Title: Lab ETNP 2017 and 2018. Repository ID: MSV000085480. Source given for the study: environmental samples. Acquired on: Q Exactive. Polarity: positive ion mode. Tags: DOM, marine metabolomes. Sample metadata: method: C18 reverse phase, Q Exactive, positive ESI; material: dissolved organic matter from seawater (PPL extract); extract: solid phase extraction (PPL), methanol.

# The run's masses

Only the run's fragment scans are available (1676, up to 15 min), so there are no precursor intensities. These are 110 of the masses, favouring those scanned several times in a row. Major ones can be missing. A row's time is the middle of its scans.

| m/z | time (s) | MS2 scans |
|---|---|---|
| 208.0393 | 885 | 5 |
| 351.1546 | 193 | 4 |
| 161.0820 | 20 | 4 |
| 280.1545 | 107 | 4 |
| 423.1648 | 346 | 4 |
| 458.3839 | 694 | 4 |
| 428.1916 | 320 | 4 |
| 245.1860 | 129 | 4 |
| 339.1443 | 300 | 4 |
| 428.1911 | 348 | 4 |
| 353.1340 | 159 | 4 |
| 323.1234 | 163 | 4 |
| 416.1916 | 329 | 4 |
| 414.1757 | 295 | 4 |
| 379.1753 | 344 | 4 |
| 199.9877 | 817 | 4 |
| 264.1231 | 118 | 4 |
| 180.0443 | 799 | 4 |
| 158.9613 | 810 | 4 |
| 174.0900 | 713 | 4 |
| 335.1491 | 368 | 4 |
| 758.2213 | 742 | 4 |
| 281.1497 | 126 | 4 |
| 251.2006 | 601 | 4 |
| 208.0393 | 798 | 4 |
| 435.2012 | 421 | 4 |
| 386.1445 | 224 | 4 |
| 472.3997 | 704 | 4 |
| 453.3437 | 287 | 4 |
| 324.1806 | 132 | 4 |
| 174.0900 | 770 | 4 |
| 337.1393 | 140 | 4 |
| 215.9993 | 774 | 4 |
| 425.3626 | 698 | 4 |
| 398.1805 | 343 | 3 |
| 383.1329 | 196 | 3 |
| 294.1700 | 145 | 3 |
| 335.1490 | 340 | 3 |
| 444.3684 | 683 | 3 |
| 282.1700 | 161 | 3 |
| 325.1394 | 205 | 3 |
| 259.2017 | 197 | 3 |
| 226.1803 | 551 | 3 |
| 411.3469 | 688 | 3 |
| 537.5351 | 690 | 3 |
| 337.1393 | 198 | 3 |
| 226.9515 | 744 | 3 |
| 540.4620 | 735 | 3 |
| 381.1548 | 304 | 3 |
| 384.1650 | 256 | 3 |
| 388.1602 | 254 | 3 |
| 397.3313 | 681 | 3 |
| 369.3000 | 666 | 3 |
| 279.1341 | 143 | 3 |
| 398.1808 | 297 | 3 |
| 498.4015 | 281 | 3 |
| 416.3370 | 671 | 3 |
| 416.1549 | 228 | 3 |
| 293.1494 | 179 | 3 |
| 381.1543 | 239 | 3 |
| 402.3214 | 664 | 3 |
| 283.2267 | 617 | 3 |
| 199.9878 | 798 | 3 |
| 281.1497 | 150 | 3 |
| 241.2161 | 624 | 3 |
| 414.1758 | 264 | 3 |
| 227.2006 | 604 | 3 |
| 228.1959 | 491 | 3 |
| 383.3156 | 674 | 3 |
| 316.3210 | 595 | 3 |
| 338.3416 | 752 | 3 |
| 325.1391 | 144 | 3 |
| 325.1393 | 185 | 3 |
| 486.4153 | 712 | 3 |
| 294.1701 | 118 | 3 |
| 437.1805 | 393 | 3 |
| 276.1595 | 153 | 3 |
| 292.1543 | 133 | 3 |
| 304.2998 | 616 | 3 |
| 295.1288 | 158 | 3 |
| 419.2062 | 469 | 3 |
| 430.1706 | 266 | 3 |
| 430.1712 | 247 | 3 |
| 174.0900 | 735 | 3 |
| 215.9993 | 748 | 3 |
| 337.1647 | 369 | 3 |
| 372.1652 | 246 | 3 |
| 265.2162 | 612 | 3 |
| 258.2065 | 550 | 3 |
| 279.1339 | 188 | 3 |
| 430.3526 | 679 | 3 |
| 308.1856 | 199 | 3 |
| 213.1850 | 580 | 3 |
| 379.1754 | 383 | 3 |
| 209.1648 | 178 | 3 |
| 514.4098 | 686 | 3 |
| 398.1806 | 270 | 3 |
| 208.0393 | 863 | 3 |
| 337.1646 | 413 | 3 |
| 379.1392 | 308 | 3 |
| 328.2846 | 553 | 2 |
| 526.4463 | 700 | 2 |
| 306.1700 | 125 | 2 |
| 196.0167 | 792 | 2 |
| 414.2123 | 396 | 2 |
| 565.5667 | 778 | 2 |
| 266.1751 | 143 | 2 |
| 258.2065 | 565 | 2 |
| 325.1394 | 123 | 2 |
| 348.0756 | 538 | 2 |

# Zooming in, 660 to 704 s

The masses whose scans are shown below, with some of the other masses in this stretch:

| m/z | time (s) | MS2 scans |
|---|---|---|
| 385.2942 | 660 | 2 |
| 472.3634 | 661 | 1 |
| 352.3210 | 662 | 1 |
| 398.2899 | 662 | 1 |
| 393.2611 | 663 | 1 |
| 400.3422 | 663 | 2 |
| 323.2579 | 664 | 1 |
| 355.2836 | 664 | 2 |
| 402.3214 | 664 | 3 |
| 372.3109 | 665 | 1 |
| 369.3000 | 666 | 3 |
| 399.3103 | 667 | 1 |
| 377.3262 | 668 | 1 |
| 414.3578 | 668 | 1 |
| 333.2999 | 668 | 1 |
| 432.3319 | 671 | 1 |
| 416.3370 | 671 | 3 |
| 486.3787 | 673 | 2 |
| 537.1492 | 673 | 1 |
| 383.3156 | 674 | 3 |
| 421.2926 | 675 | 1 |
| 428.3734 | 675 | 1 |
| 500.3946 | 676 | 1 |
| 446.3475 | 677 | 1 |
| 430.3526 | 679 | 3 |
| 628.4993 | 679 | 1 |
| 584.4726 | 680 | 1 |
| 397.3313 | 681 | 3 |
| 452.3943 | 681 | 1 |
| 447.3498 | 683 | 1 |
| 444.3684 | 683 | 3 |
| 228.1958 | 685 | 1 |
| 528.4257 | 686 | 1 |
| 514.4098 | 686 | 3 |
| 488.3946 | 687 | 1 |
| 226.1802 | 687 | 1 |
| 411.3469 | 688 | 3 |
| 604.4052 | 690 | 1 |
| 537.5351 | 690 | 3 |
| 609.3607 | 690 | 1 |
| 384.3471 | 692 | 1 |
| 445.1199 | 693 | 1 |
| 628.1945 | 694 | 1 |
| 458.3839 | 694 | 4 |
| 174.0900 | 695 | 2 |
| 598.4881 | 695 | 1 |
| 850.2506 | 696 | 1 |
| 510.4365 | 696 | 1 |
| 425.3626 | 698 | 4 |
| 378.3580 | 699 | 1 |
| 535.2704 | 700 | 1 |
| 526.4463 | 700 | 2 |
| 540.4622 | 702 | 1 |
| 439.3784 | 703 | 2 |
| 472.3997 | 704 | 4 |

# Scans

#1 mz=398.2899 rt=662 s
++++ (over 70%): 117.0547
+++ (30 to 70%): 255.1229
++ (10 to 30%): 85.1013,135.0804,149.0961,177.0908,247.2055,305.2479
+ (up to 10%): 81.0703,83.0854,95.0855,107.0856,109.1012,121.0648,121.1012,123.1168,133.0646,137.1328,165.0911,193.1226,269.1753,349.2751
Likely formula C22H36O5 ([M+NH4]+, ion C22H40NO5+).
Peak assignments: 305.2479 C20H33O2+ (loss of C2H7NO3); 269.1753 C15H25O4+ (loss of C7H15NO); 255.1229 C13H19O5+ (loss of C9H21N); 247.2055 C17H27O+ (loss of C5H13NO4); 193.1226 C12H17O2+; 177.0908 C11H13O2+; 165.0911 C10H13O2+; 149.0961 C10H13O+; 137.1328 C10H17+; 135.0804 C9H11O+; 133.0646 C9H9O+; 123.1168 C9H15+; 121.1012 C9H13+; 121.0648 C8H9O+; 117.0547 C5H9O3+; 109.1012 C8H13+; 107.0856 C8H11+; 95.0855 C7H11+; 85.1013 C6H13+; 83.0854 C6H11+; 81.0703 C6H9+

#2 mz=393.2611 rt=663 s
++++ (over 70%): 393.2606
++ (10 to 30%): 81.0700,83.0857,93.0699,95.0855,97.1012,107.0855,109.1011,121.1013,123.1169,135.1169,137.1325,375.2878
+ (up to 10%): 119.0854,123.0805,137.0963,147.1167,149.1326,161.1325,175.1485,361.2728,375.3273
Formula candidates: C21H38NaO5+ 0.10. Small ions: 161.1325 C12H17+, 149.1326 C11H17+, 147.1167 C11H15+, 137.1325 C10H17+, 137.0963 C9H13O+, 135.1169 C10H15+, 123.1169 C9H15+, 123.0805 C8H11O+, 121.1013 C9H13+, 119.0854 C9H11+, 109.1011 C8H13+, 107.0855 C8H11+, 97.1012 C7H13+, 95.0855 C7H11+, 93.0699 C7H9+, 83.0857 C6H11+, 81.0700 C6H9+.

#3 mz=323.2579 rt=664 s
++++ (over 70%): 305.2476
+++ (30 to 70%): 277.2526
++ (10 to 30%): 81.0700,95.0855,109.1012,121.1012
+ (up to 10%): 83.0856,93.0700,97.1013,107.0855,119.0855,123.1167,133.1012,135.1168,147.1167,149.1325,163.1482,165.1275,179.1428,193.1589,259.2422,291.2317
Likely formula C20H34O3 ([M+H]+, ion C20H35O3+).
Peak assignments: 305.2476 C20H33O2+ (loss of H2O); 291.2317 C19H31O2+ (loss of CH4O); 277.2526 C19H33O+ (loss of CH2O2); 259.2422 C19H31+ (loss of CH2O2 + H2O); 193.1589 C13H21O+ (loss of C7H14O2); 179.1428 C12H19O+ (loss of C8H16O2); 165.1275 C11H17O+ (loss of C9H18O2); 163.1482 C12H19+ (loss of C8H16O3); 149.1325 C11H17+ (loss of C9H18O3); 147.1167 C11H15+ (loss of C9H20O3); 135.1168 C10H15+ (loss of C10H20O3); 133.1012 C10H13+ (loss of C10H22O3); 123.1167 C9H15+; 121.1012 C9H13+; 119.0855 C9H11+; 109.1012 C8H13+; 107.0855 C8H11+; 97.1013 C7H13+; 95.0855 C7H11+; 93.0700 C7H9+; 83.0856 C6H11+; 81.0700 C6H9+

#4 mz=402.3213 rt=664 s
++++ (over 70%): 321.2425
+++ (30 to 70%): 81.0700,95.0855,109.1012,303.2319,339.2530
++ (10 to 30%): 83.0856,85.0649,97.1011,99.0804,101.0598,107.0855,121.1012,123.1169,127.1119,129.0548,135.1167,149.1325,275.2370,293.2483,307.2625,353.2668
Likely formula C22H40O5 ([M+NH4]+, ion C22H44NO5+).
Peak assignments: 339.2530 C20H35O4+; 321.2425 C20H33O3+; 307.2625 C20H35O2+; 303.2319 C20H31O2+; 293.2483 C19H33O2+; 275.2370 C19H31O+; 149.1325 C11H17+; 135.1167 C10H15+; 129.0548 C6H9O3+; 127.1119 C8H15O+; 123.1169 C9H15+; 121.1012 C9H13+; 109.1012 C8H13+; 107.0855 C8H11+; 101.0598 C5H9O2+; 99.0804 C6H11O+; 97.1011 C7H13+; 95.0855 C7H11+; 85.0649 C5H9O+; 83.0856 C6H11+; 81.0700 C6H9+

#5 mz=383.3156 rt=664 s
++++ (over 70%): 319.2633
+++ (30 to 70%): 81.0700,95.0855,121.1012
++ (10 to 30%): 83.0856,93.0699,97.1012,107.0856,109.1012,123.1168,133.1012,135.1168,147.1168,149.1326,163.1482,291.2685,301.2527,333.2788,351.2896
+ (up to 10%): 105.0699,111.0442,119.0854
Likely formula C23H42O4 ([M+H]+, ion C23H43O4+).
Ranked candidates for C23H42O4 [M+H]+: dimethyl henicos-10-enedioate, COC(=O)CCCCCCCCC=CCCCCCCCCCC(=O)OC (0.15); something else (0.85)
Peak assignments: 351.2896 C22H39O3+ (loss of CH4O); 333.2788 C22H37O2+; 319.2633 C21H35O2+; 301.2527 C21H33O+; 291.2685 C20H35O+ (loss of C3H8O3); 163.1482 C12H19+; 149.1326 C11H17+; 147.1168 C11H15+; 135.1168 C10H15+; 133.1012 C10H13+; 123.1168 C9H15+; 121.1012 C9H13+; 119.0854 C9H11+; 111.0442 C6H7O2+; 109.1012 C8H13+; 107.0856 C8H11+; 105.0699 C8H9+; 97.1012 C7H13+; 95.0855 C7H11+; 93.0699 C7H9+; 83.0856 C6H11+; 81.0700 C6H9+

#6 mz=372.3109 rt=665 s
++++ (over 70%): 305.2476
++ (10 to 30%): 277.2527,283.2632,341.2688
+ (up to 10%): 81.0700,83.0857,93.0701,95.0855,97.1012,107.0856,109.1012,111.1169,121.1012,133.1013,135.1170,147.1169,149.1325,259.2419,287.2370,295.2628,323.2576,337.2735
The ion is C21H42NO4+.
Peak assignments: 341.2688 C20H37O4+ (loss of CH5N); 337.2735 C21H37O3+ (loss of H2O + NH3); 323.2576 C20H35O3+; 305.2476 C20H33O2+; 283.2632 C18H35O2+ (loss of C3H7NO2); 277.2527 C19H33O+; 259.2419 C19H31+; 149.1325 C11H17+; 135.1170 C10H15+; 121.1012 C9H13+; 109.1012 C8H13+; 97.1012 C7H13+; 95.0855 C7H11+; 83.0857 C6H11+; 81.0700 C6H9+

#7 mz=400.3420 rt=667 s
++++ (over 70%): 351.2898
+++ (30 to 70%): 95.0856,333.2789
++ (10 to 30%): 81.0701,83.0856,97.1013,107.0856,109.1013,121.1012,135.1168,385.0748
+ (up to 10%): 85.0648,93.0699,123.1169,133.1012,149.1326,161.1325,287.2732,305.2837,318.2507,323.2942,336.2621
Likely formula C23H42O4 ([M+NH4]+, ion C23H46NO4+).
Peak assignments: 351.2898 C22H39O3+; 333.2789 C22H37O2+; 323.2942 C21H39O2+ (loss of C2H7NO2); 305.2837 C21H37O+; 287.2732 C21H35+; 161.1325 C12H17+; 149.1326 C11H17+; 135.1168 C10H15+; 133.1012 C10H13+; 123.1169 C9H15+; 121.1012 C9H13+; 109.1013 C8H13+; 107.0856 C8H11+; 97.1013 C7H13+; 95.0856 C7H11+; 93.0699 C7H9+; 85.0648 C5H9O+; 83.0856 C6H11+; 81.0701 C6H9+

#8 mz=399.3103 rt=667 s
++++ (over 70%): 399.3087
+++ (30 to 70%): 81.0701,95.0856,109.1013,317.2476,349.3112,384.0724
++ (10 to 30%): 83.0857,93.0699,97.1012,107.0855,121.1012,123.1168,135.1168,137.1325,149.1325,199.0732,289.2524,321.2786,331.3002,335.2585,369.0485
Likely formula C23H42O5 ([M+H]+, ion C23H43O5+).
Peak assignments: 399.3087 C23H43O5+ (precursor); 335.2585 C21H35O3+; 321.2786 C21H37O2+ (loss of C2H6O3); 317.2476 C21H33O2+; 289.2524 C20H33O+; 149.1325 C11H17+; 137.1325 C10H17+; 135.1168 C10H15+; 123.1168 C9H15+; 121.1012 C9H13+; 109.1013 C8H13+; 107.0855 C8H11+; 97.1012 C7H13+; 95.0856 C7H11+; 93.0699 C7H9+; 83.0857 C6H11+; 81.0701 C6H9+

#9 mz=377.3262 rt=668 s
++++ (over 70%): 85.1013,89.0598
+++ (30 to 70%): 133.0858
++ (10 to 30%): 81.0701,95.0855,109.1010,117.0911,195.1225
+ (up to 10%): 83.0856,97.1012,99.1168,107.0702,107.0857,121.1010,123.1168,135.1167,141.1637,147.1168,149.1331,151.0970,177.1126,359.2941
Likely formula C21H44O5 ([M+H]+, ion C21H45O5+). Class: Organooxygen compounds.
Peak assignments: 195.1225 C8H19O5+ (loss of C13H26); 151.0970 C6H15O4+; 149.1331 C11H17+; 147.1168 C11H15+; 141.1637 C10H21+; 135.1167 C10H15+; 123.1168 C9H15+; 121.1010 C9H13+; 117.0911 C6H13O2+; 109.1010 C8H13+; 107.0857 C8H11+; 107.0702 C4H11O3+; 99.1168 C7H15+; 97.1012 C7H13+; 95.0855 C7H11+; 85.1013 C6H13+; 83.0856 C6H11+; 81.0701 C6H9+

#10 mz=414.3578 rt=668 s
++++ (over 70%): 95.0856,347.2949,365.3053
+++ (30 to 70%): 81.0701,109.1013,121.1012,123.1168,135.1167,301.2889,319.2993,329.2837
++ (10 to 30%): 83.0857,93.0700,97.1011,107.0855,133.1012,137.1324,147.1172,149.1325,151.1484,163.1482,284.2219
Likely formula C24H44O4 ([M+NH4]+, ion C24H48NO4+).
Peak assignments: 365.3053 C23H41O3+; 347.2949 C23H39O2+; 329.2837 C23H37O+; 319.2993 C22H39O+; 301.2889 C22H37+; 284.2219 C16H30NO3+ (loss of C8H18O); 163.1482 C12H19+; 151.1484 C11H19+; 149.1325 C11H17+; 147.1172 C11H15+; 137.1324 C10H17+; 135.1167 C10H15+; 133.1012 C10H13+; 123.1168 C9H15+; 121.1012 C9H13+; 109.1013 C8H13+; 107.0855 C8H11+; 97.1011 C7H13+; 95.0856 C7H11+; 93.0700 C7H9+; 83.0857 C6H11+; 81.0701 C6H9+

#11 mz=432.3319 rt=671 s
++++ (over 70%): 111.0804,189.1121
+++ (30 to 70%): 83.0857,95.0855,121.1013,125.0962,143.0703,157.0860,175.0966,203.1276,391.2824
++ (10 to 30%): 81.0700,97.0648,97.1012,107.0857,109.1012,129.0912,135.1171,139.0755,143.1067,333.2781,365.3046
Likely formula C23H42O6 ([M+NH4]+, ion C23H46NO6+).
Peak assignments: 333.2781 C22H37O2+; 203.1276 C10H19O4+; 189.1121 C9H17O4+; 175.0966 C8H15O4+; 157.0860 C8H13O3+; 143.1067 C8H15O2+; 143.0703 C7H11O3+; 139.0755 C8H11O2+; 135.1171 C10H15+; 129.0912 C7H13O2+; 125.0962 C8H13O+; 121.1013 C9H13+; 111.0804 C7H11O+; 109.1012 C8H13+; 107.0857 C8H11+; 97.1012 C7H13+; 97.0648 C6H9O+; 95.0855 C7H11+; 83.0857 C6H11+; 81.0700 C6H9+

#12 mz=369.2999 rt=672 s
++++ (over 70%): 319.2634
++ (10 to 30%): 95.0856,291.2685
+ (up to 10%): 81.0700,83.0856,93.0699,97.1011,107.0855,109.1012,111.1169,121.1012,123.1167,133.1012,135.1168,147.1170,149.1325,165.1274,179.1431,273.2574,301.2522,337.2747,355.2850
The ion is C22H41O4+.
Peak assignments: 355.2850 C21H39O4+ (loss of CH2); 337.2747 C21H37O3+ (loss of CH4O); 319.2634 C21H35O2+; 301.2522 C21H33O+; 291.2685 C20H35O+ (loss of C2H6O3); 273.2574 C20H33+; 149.1325 C11H17+; 147.1170 C11H15+; 135.1168 C10H15+; 133.1012 C10H13+; 123.1167 C9H15+; 121.1012 C9H13+; 109.1012 C8H13+; 107.0855 C8H11+; 97.1011 C7H13+; 95.0856 C7H11+; 93.0699 C7H9+; 83.0856 C6H11+; 81.0700 C6H9+

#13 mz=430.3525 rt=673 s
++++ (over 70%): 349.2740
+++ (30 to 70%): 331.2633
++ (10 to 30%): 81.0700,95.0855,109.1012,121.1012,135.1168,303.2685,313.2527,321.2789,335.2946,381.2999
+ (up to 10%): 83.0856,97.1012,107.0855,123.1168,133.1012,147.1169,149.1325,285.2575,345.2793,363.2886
Likely formula C24H44O5 ([M+NH4]+, ion C24H48NO5+).
Peak assignments: 381.2999 C23H41O4+; 363.2886 C23H39O3+; 349.2740 C22H37O3+; 345.2793 C23H37O2+; 335.2946 C22H39O2+; 331.2633 C22H35O2+; 321.2789 C21H37O2+; 313.2527 C22H33O+; 303.2685 C21H35O+; 285.2575 C21H33+; 149.1325 C11H17+; 147.1169 C11H15+; 135.1168 C10H15+; 133.1012 C10H13+; 123.1168 C9H15+; 121.1012 C9H13+; 109.1012 C8H13+; 107.0855 C8H11+; 97.1012 C7H13+; 95.0855 C7H11+; 83.0856 C6H11+; 81.0700 C6H9+

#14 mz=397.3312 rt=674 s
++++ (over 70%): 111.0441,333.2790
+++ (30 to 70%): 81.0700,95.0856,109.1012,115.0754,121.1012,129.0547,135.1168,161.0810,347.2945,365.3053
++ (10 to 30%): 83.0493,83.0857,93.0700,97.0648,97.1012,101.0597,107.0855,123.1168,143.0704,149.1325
The ion is C24H45O4+.
Peak assignments: 365.3053 C23H41O3+ (loss of CH4O); 347.2945 C23H39O2+; 333.2790 C22H37O2+; 161.0810 C7H13O4+; 149.1325 C11H17+; 143.0704 C7H11O3+; 135.1168 C10H15+; 129.0547 C6H9O3+; 123.1168 C9H15+; 121.1012 C9H13+; 115.0754 C6H11O2+; 111.0441 C6H7O2+; 109.1012 C8H13+; 107.0855 C8H11+; 101.0597 C5H9O2+; 97.1012 C7H13+; 97.0648 C6H9O+; 95.0856 C7H11+; 93.0700 C7H9+; 83.0857 C6H11+; 83.0493 C5H7O+; 81.0700 C6H9+

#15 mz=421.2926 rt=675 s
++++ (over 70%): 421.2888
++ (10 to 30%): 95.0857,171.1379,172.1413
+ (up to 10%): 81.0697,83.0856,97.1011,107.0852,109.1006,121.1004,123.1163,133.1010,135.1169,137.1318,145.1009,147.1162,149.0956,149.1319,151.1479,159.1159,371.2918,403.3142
Small ions: 171.1379 C10H19O2+, 151.1479 C11H19+, 145.1009 C11H13+, 135.1169 C10H15+, 133.1010 C10H13+, 107.0852 C8H11+, 97.1011 C7H13+, 95.0857 C7H11+, 83.0856 C6H11+, 81.0697 C6H9+.

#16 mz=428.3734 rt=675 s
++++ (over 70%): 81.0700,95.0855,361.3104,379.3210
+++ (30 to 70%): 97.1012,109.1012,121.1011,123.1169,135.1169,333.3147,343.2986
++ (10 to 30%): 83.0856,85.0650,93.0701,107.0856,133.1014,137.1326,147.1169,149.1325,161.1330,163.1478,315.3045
The ion is C25H50NO4+.
Peak assignments: 379.3210 C24H43O3+; 361.3104 C24H41O2+; 333.3147 C23H41O+; 315.3045 C23H39+; 163.1478 C12H19+; 161.1330 C12H17+; 149.1325 C11H17+; 147.1169 C11H15+; 137.1326 C10H17+; 135.1169 C10H15+; 133.1014 C10H13+; 123.1169 C9H15+; 121.1011 C9H13+; 109.1012 C8H13+; 107.0856 C8H11+; 97.1012 C7H13+; 95.0855 C7H11+; 93.0701 C7H9+; 85.0650 C5H9O+; 83.0856 C6H11+; 81.0700 C6H9+

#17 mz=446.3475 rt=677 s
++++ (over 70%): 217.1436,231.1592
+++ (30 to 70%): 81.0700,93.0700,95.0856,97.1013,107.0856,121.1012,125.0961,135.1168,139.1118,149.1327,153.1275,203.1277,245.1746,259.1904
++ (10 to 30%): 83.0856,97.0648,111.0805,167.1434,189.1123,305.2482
Likely formula C24H44O6 ([M+NH4]+, ion C24H48NO6+).
Peak assignments: 259.1904 C14H27O4+ (loss of C10H21NO2); 245.1746 C13H25O4+; 231.1592 C12H23O4+; 217.1436 C11H21O4+; 203.1277 C10H19O4+; 189.1123 C9H17O4+; 167.1434 C11H19O+; 153.1275 C10H17O+; 149.1327 C11H17+; 139.1118 C9H15O+; 135.1168 C10H15+; 125.0961 C8H13O+; 121.1012 C9H13+; 111.0805 C7H11O+; 107.0856 C8H11+; 97.1013 C7H13+; 97.0648 C6H9O+; 95.0856 C7H11+; 93.0700 C7H9+; 83.0856 C6H11+; 81.0700 C6H9+

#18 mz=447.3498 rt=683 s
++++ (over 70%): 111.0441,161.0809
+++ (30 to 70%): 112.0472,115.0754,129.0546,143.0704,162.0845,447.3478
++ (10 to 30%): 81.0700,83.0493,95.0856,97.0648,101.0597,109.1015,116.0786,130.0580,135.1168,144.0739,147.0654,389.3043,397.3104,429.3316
Small ions: 161.0809 C7H13O4+, 147.0654 C6H11O4+, 143.0704 C7H11O3+, 135.1168 C10H15+, 129.0546 C6H9O3+, 115.0754 C6H11O2+, 111.0441 C6H7O2+, 109.1015 C8H13+, 101.0597 C5H9O2+, 97.0648 C6H9O+, 95.0856 C7H11+, 83.0493 C5H7O+, 81.0700 C6H9+.

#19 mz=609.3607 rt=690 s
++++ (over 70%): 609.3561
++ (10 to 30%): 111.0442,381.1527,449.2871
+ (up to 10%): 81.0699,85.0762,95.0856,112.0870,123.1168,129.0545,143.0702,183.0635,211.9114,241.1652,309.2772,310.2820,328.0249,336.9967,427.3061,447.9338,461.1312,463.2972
Formula candidates: C29H49N6O8+ 0.09. Small ions: 143.0702 C7H11O3+, 129.0545 C6H9O3+, 123.1168 C9H15+, 112.0870 C5H10N3+, 111.0442 C6H7O2+, 95.0856 C7H11+, 85.0762 C4H9N2+, 81.0699 C6H9+.

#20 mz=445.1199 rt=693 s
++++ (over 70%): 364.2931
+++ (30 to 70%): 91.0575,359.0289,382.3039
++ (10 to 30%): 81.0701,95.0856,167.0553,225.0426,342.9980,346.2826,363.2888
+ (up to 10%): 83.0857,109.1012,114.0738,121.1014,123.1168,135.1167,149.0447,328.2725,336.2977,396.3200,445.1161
Tentative composition C20H26KN2O5S+. A better scan would help confirm this. Some main peaks are unassigned, so the spectrum may be mixed.

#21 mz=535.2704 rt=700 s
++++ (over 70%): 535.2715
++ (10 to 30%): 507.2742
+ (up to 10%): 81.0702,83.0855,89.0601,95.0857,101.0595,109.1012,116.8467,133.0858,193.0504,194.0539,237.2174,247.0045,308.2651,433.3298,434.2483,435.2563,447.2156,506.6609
Small ions: 133.0858 C6H13O3+, 109.1012 C8H13+, 101.0595 C5H9O2+, 95.0857 C7H11+, 89.0601 C4H9O2+, 83.0855 C6H11+, 81.0702 C6H9+. Possible markers: 133.0858 (polyethylene glycol unit), 89.0601 (polyethylene glycol unit).

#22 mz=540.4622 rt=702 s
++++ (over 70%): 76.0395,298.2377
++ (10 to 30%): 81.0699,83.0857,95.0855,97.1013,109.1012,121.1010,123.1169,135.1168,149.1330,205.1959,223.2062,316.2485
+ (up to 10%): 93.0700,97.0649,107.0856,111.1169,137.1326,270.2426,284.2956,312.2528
Tentatively CC(C)CCCCCCCCCCCC(=O)OC(CCCCCCCCCC(C)C)CC(=O)NCC(=O)O or a related isomer (C32H61NO5, [M+H]+).
Ranked candidates for C32H61NO5 [M+H]+: CC(C)CCCCCCCCCCCC(=O)OC(CCCCCCCCCC(C)C)CC(=O)NCC(=O)O (0.36); 2-(8-pentadecanoyloxypentadecanoylamino)acetic acid, CCCCCCCCCCCCCCC(=O)OC(CCCCCCC)CCCCCCC(=O)NCC(=O)O (0.06); CC(C)CCCCCCCCCCC(=O)OC(CCCCCCCCCCC(C)C)CC(=O)NCC(=O)O (0.04); something else (0.54)
Peak assignments: 316.2485 C17H34NO4+; 312.2528 C18H34NO3+; 298.2377 C17H32NO3+; 284.2956 C18H38NO+; 270.2426 C16H32NO2+; 223.2062 C15H27O+; 205.1959 C15H25+; 149.1330 C11H17+; 137.1326 C10H17+; 135.1168 C10H15+; 123.1169 C9H15+; 121.1010 C9H13+; 111.1169 C8H15+; 109.1012 C8H13+; 107.0856 C8H11+; 97.1013 C7H13+; 97.0649 C6H9O+; 95.0855 C7H11+; 93.0700 C7H9+; 83.0857 C6H11+; 81.0699 C6H9+; 76.0395 C2H6NO2+

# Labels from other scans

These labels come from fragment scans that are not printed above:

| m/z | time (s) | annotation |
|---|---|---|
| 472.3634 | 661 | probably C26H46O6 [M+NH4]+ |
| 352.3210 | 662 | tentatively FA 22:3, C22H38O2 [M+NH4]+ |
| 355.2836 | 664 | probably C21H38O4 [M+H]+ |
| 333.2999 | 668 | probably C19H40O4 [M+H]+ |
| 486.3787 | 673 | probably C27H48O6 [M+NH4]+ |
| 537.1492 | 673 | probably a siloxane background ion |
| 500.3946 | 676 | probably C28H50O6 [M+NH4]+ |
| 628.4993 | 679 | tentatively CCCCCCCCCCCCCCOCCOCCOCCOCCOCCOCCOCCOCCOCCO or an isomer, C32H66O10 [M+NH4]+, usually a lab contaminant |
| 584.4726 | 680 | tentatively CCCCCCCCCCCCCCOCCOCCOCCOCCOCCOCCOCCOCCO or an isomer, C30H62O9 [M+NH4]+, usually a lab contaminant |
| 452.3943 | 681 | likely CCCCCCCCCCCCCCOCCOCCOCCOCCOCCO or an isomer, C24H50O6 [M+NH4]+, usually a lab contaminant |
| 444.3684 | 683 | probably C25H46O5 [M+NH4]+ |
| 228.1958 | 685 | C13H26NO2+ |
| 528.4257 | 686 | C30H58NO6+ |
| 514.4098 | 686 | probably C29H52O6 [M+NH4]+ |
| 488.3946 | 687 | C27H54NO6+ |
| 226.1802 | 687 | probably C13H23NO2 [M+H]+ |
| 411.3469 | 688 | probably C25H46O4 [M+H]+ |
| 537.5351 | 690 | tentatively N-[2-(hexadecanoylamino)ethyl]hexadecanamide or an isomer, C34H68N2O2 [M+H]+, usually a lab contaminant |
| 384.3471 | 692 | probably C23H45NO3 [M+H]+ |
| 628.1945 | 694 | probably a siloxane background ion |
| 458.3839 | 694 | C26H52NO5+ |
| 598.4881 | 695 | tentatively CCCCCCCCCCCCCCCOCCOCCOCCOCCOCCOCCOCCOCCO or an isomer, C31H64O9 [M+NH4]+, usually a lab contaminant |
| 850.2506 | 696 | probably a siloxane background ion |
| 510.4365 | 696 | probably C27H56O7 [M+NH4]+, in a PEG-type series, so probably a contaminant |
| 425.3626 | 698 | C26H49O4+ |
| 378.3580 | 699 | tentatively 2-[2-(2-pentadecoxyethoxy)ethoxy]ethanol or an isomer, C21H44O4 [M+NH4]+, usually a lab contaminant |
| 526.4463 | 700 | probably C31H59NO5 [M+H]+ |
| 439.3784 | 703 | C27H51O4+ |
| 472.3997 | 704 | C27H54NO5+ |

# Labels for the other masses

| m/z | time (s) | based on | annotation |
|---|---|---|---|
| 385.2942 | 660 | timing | probably [M+H]+ of the molecule that gives 402.3214 (C22H40O5) |
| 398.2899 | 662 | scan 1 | probably C22H36O5 [M+NH4]+ |
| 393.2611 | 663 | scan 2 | not assigned |
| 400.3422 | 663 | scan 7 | probably C23H42O4 [M+NH4]+ |
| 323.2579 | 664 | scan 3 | probably C20H34O3 [M+H]+ |
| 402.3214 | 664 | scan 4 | probably C22H40O5 [M+NH4]+ |
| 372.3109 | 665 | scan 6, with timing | probably [M+NH4]+ of the molecule that gives 355.2836 (C21H38O4) |
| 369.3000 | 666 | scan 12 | C22H41O4+ |
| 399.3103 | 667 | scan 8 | probably C23H42O5 [M+H]+ |
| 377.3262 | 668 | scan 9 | probably C21H44O5 [M+H]+ |
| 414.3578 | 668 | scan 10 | probably C24H44O4 [M+NH4]+ |
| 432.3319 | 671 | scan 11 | probably C23H42O6 [M+NH4]+ |
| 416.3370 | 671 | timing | probably [M+NH4]+ of the molecule that gives 399.3103 (C23H42O5) |
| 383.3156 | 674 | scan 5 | probably C23H42O4 [M+H]+ |
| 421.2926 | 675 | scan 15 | not assigned |
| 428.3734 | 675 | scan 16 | C25H50NO4+ |
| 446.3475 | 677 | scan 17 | probably C24H44O6 [M+NH4]+ |
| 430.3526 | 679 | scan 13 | probably C24H44O5 [M+NH4]+ |
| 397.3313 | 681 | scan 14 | C24H45O4+ |
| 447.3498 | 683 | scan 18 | not assigned |
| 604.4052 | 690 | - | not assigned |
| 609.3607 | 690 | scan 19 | not assigned |
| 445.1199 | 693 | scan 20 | tentatively C20H26KN2O5S+ (the spectrum may be mixed) |
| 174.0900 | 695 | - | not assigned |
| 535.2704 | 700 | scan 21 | not assigned |
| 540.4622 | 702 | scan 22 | tentatively CC(C)CCCCCCCCCCCC(=O)OC(CCCCCCCCCC(C)C)CC(=O)NCC(=O)O or an isomer, C32H61NO5 [M+H]+ |

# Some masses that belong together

- At 664 s, 2 masses probably come from one molecule, C21H38O4: 355.2836 [M+H]+ and 372.3109 [M+NH4]+.
- At 664 s, 2 masses probably come from one molecule, C22H40O5: 402.3214 [M+NH4]+ and 385.2942 [M+H]+.
- At 667 s, 2 masses probably come from one molecule, C23H42O5: 399.3103 [M+H]+ and 416.3370 [M+NH4]+.